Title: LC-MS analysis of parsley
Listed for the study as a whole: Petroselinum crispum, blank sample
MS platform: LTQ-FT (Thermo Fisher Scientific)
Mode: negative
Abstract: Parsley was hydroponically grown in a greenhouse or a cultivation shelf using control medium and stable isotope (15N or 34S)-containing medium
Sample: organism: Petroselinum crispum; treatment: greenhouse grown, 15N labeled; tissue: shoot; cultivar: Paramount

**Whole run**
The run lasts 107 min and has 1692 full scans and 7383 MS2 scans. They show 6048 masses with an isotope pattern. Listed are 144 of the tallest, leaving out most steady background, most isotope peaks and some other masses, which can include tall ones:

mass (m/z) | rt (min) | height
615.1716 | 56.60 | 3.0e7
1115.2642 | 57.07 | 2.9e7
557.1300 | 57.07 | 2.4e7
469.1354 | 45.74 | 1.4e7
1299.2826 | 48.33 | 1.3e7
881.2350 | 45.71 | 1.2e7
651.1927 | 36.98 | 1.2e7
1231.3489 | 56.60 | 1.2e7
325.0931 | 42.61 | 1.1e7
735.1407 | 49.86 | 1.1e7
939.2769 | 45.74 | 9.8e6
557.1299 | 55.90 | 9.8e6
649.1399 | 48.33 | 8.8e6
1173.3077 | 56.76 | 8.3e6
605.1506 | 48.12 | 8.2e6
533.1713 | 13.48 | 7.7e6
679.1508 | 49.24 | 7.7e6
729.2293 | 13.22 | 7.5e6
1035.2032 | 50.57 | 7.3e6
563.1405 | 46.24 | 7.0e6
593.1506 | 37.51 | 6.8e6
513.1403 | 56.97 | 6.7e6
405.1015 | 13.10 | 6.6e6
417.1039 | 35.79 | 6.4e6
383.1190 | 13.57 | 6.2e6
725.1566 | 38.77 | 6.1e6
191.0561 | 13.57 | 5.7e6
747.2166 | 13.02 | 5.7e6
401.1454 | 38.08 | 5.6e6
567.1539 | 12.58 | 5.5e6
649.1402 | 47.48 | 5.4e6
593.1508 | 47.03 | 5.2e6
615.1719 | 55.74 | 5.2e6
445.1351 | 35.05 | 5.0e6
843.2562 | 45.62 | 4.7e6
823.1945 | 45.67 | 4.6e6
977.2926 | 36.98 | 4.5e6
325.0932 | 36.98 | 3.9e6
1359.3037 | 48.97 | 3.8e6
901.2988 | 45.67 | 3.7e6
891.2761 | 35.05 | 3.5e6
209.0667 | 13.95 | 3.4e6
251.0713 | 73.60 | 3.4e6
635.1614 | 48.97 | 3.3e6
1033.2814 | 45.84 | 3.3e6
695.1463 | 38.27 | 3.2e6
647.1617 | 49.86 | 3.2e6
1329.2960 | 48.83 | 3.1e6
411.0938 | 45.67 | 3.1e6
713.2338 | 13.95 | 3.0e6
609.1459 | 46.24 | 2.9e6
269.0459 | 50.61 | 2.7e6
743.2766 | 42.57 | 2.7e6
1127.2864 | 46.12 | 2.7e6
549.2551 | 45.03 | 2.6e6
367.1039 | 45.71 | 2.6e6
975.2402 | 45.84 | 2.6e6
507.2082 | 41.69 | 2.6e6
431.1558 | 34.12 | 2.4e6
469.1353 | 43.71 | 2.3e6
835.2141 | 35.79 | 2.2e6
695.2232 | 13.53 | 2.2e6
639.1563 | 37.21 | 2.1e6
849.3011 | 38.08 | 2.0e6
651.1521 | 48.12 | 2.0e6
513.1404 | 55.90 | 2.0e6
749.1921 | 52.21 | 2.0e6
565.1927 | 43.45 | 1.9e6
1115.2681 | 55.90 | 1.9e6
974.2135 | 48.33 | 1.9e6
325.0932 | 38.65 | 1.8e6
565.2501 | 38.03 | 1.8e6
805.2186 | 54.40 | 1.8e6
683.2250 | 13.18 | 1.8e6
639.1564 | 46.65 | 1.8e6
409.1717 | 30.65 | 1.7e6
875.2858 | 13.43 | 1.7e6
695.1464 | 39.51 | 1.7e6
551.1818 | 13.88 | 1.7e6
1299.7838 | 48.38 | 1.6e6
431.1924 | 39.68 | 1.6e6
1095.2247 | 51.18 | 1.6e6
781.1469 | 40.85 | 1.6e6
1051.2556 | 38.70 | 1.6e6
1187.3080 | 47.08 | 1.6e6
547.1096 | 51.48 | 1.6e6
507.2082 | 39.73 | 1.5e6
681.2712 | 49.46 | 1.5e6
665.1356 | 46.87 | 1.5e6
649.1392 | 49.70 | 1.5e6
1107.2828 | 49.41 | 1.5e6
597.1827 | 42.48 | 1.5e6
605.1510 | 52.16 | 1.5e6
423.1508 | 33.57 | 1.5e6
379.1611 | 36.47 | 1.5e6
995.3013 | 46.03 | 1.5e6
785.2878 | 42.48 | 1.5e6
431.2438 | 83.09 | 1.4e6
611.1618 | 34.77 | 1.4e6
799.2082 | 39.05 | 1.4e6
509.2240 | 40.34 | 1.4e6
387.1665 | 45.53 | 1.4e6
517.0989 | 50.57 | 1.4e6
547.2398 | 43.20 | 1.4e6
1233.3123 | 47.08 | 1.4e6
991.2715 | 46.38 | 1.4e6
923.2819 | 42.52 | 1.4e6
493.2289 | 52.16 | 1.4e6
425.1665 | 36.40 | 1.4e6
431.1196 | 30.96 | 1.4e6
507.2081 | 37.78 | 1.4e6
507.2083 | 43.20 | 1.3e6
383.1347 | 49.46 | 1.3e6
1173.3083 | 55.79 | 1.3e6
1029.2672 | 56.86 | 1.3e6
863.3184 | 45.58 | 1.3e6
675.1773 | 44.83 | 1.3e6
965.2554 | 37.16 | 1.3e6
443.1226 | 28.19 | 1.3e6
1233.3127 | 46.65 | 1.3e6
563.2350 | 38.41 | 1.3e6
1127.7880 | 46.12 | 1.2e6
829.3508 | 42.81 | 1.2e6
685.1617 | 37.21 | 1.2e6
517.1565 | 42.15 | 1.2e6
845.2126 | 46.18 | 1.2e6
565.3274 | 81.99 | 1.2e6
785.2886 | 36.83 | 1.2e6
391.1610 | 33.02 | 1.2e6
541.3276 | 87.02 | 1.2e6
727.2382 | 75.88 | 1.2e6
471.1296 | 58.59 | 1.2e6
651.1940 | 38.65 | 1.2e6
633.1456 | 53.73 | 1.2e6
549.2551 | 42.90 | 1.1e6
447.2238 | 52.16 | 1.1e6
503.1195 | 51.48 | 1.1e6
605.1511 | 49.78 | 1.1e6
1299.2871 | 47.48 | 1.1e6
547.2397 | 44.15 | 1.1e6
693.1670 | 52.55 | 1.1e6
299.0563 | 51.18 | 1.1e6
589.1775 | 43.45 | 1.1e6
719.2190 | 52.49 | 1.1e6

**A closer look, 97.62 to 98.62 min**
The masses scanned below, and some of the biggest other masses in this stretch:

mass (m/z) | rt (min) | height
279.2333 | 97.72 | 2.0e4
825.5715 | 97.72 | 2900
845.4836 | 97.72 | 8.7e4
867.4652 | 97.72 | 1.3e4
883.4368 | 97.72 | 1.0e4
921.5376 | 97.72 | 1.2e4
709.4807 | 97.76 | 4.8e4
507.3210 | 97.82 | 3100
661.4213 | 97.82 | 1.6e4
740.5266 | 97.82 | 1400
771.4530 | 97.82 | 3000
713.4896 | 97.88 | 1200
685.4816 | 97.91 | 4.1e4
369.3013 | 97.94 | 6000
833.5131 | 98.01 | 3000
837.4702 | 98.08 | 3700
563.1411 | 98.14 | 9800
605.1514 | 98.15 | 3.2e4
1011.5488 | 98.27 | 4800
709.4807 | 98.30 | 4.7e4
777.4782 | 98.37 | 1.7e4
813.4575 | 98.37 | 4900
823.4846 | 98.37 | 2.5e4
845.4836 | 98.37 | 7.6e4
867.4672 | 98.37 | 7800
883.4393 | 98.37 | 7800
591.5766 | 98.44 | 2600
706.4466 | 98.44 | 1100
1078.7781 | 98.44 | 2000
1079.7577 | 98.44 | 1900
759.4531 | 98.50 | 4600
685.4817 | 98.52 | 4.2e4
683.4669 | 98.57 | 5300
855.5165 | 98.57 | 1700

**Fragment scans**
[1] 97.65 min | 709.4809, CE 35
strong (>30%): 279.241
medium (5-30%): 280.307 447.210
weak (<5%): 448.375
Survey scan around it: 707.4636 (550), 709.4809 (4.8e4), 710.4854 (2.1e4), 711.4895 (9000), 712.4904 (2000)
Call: Tentative composition C40H70O8P-. A better scan would help confirm this. Some main peaks are unassigned, so the spectrum may be mixed.

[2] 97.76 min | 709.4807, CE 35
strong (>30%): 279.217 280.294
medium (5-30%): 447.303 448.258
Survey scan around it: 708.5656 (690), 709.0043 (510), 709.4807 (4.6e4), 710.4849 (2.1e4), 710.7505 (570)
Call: [M-H]- of C40H71O8P; a weak lead is CCCCCC=CCC=CCCCCCCCC(=O)OCC(COP(=O)(O)OC)OC(=O)CCCCCCCC=CCC=CCCCCC or something close to it. A better scan would help confirm this. (p = 0.69)

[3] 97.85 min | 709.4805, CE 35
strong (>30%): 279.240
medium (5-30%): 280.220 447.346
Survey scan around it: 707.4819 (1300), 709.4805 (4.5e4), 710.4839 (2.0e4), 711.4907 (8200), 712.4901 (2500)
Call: Composition C40H70O8P-; not identified further. A better scan would help confirm this. Some main peaks are unassigned, so the spectrum may be mixed.

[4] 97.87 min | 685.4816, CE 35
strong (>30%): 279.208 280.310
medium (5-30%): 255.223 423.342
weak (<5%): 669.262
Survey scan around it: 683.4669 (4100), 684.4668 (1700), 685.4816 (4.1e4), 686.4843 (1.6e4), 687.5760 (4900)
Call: Tentative composition C38H70O8P-. (p = 0.63)

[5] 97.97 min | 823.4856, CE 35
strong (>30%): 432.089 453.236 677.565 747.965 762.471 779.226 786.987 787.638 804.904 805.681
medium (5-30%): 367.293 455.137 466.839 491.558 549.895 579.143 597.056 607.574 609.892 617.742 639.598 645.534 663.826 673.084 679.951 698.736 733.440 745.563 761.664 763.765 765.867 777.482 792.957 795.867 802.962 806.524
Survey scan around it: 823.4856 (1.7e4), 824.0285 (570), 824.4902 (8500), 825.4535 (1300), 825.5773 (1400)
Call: Neutral losses: CH2O2 to 777.482. Tentative composition C44H71O14-. Some main peaks are unassigned, so the spectrum may be mixed.

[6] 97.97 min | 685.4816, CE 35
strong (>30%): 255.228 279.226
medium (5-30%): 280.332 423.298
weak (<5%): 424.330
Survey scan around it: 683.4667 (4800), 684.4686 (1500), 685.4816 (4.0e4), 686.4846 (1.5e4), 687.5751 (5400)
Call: Tentative composition C38H70O8P-.

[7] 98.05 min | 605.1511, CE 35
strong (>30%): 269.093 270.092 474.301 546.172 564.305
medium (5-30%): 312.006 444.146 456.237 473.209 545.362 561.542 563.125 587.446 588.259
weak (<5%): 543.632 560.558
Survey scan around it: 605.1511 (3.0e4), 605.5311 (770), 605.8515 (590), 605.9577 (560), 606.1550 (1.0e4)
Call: Tentative composition C28H29O15-. A better scan would help confirm this. Some main peaks are unassigned, so the spectrum may be mixed.

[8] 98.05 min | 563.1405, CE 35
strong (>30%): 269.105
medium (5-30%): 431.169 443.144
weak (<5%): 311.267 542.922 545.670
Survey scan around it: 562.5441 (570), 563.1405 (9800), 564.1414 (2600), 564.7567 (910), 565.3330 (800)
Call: Composition C26H27O14-; not identified further. A better scan would help confirm this.

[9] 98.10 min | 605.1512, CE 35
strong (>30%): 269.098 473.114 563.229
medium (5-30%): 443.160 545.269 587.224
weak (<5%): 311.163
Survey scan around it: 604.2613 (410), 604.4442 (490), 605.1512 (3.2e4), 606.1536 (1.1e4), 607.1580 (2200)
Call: Tentative composition C28H29O15-. A better scan would help confirm this. Some main peaks are unassigned, so the spectrum may be mixed.

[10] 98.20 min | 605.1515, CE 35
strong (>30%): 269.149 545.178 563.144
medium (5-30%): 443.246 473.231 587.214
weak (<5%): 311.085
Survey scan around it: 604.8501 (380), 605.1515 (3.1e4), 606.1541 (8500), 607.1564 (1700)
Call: Tentative composition C28H29O15-. A better scan would help confirm this. Some main peaks are unassigned, so the spectrum may be mixed.

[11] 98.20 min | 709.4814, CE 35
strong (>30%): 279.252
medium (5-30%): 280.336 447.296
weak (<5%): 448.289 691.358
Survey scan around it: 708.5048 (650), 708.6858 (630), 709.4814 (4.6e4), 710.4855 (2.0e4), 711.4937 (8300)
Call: Tentative composition C40H70O8P-. A better scan would help confirm this. Some main peaks are unassigned, so the spectrum may be mixed.

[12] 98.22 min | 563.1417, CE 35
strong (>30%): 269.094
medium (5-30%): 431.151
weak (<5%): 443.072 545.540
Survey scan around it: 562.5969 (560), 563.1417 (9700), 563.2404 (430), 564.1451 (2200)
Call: Composition C26H27O14-; not identified further. A better scan would help confirm this. Some main peaks are unassigned, so the spectrum may be mixed.

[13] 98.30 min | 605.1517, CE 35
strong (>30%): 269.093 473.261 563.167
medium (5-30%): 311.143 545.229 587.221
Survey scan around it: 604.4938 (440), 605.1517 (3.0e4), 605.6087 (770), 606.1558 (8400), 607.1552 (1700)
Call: Tentative composition C28H29O15-. A better scan would help confirm this. Some main peaks are unassigned, so the spectrum may be mixed.

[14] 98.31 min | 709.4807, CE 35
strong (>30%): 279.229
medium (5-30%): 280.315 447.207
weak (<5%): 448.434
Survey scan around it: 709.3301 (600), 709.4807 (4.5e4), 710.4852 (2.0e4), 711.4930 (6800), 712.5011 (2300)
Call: Tentative composition C40H70O8P-. A better scan would help confirm this. Some main peaks are unassigned, so the spectrum may be mixed.

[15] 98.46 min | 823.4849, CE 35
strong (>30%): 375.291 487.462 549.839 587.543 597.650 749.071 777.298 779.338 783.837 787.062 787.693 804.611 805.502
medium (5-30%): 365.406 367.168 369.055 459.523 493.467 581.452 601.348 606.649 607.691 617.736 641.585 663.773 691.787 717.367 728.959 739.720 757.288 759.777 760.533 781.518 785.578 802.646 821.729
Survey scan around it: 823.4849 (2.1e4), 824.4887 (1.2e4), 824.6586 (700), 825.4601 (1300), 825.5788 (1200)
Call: Tentative composition C44H71O14-. Some main peaks are unassigned, so the spectrum may be mixed.

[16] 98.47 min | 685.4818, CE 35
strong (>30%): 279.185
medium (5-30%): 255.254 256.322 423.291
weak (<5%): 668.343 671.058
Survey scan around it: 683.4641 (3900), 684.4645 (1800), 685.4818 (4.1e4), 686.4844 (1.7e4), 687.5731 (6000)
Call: Composition C38H70O8P-; not identified further. A better scan would help confirm this. Some main peaks are unassigned, so the spectrum may be mixed.

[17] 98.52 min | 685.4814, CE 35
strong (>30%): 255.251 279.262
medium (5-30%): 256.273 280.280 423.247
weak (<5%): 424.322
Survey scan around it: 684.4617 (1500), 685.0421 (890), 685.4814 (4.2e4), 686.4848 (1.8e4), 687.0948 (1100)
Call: Composition C38H70O8P-; not identified further. A better scan would help confirm this. Some main peaks are unassigned, so the spectrum may be mixed.

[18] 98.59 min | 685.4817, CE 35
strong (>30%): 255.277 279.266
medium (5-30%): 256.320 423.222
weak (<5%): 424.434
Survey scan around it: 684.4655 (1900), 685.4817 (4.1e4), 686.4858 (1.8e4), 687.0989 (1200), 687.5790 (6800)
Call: Composition C38H70O8P-; not identified further. A better scan would help confirm this. Some main peaks are unassigned, so the spectrum may be mixed.

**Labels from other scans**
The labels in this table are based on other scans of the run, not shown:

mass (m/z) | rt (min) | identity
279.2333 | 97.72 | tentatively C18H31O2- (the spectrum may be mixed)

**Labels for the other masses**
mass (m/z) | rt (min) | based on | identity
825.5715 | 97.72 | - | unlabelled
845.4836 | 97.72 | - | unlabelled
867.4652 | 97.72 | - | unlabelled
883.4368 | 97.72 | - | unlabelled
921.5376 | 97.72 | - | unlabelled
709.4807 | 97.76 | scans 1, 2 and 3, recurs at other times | tentatively CCCCCC=CCC=CCCCCCCCC(=O)OCC(COP(=O)(O)OC)OC(=O)CCCCCCCC=CCC=CCCCCC or an isomer, C40H71O8P [M-H]- (perhaps background, or a peak's tail)
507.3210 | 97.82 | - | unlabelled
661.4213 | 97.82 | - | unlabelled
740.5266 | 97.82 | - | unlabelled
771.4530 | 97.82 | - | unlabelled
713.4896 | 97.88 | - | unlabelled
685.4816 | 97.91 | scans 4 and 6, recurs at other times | tentatively C38H70O8P- (perhaps background, or a peak's tail)
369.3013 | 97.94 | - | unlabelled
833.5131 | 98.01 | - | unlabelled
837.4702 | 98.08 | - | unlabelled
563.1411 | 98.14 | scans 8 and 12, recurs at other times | probably C26H27O14- (perhaps background, or a peak's tail)
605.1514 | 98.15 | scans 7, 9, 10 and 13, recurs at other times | tentatively C28H29O15- (the spectrum may be mixed) (perhaps background, or a peak's tail)
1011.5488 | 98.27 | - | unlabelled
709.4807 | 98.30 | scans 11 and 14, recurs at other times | tentatively C40H70O8P- (the spectrum may be mixed) (perhaps background, or a peak's tail)
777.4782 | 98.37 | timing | probably [M-H]- of the molecule that gives 823.4846 (tentatively C43H70O12)
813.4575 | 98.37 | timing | probably [M+Cl]- of the molecule that gives 823.4846 (tentatively C43H70O12)
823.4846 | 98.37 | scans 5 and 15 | tentatively C44H71O14- (the spectrum may be mixed), which with 777.4782 and 813.4575 fits [M+HCOO]- of C43H70O12
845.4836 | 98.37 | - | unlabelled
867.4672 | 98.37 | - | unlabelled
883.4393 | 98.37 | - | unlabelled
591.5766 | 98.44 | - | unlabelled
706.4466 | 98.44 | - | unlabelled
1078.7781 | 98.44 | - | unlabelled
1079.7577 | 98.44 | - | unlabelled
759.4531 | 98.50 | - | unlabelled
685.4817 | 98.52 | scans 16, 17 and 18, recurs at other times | probably C38H70O8P- (the spectrum may be mixed) (perhaps background, or a peak's tail)
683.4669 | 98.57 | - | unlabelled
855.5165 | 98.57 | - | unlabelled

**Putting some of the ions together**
- At 98.37 min, 3 masses probably come from one molecule, C43H70O12: 823.4846 [M+HCOO]-, 777.4782 [M-H]- and 813.4575 [M+Cl]-.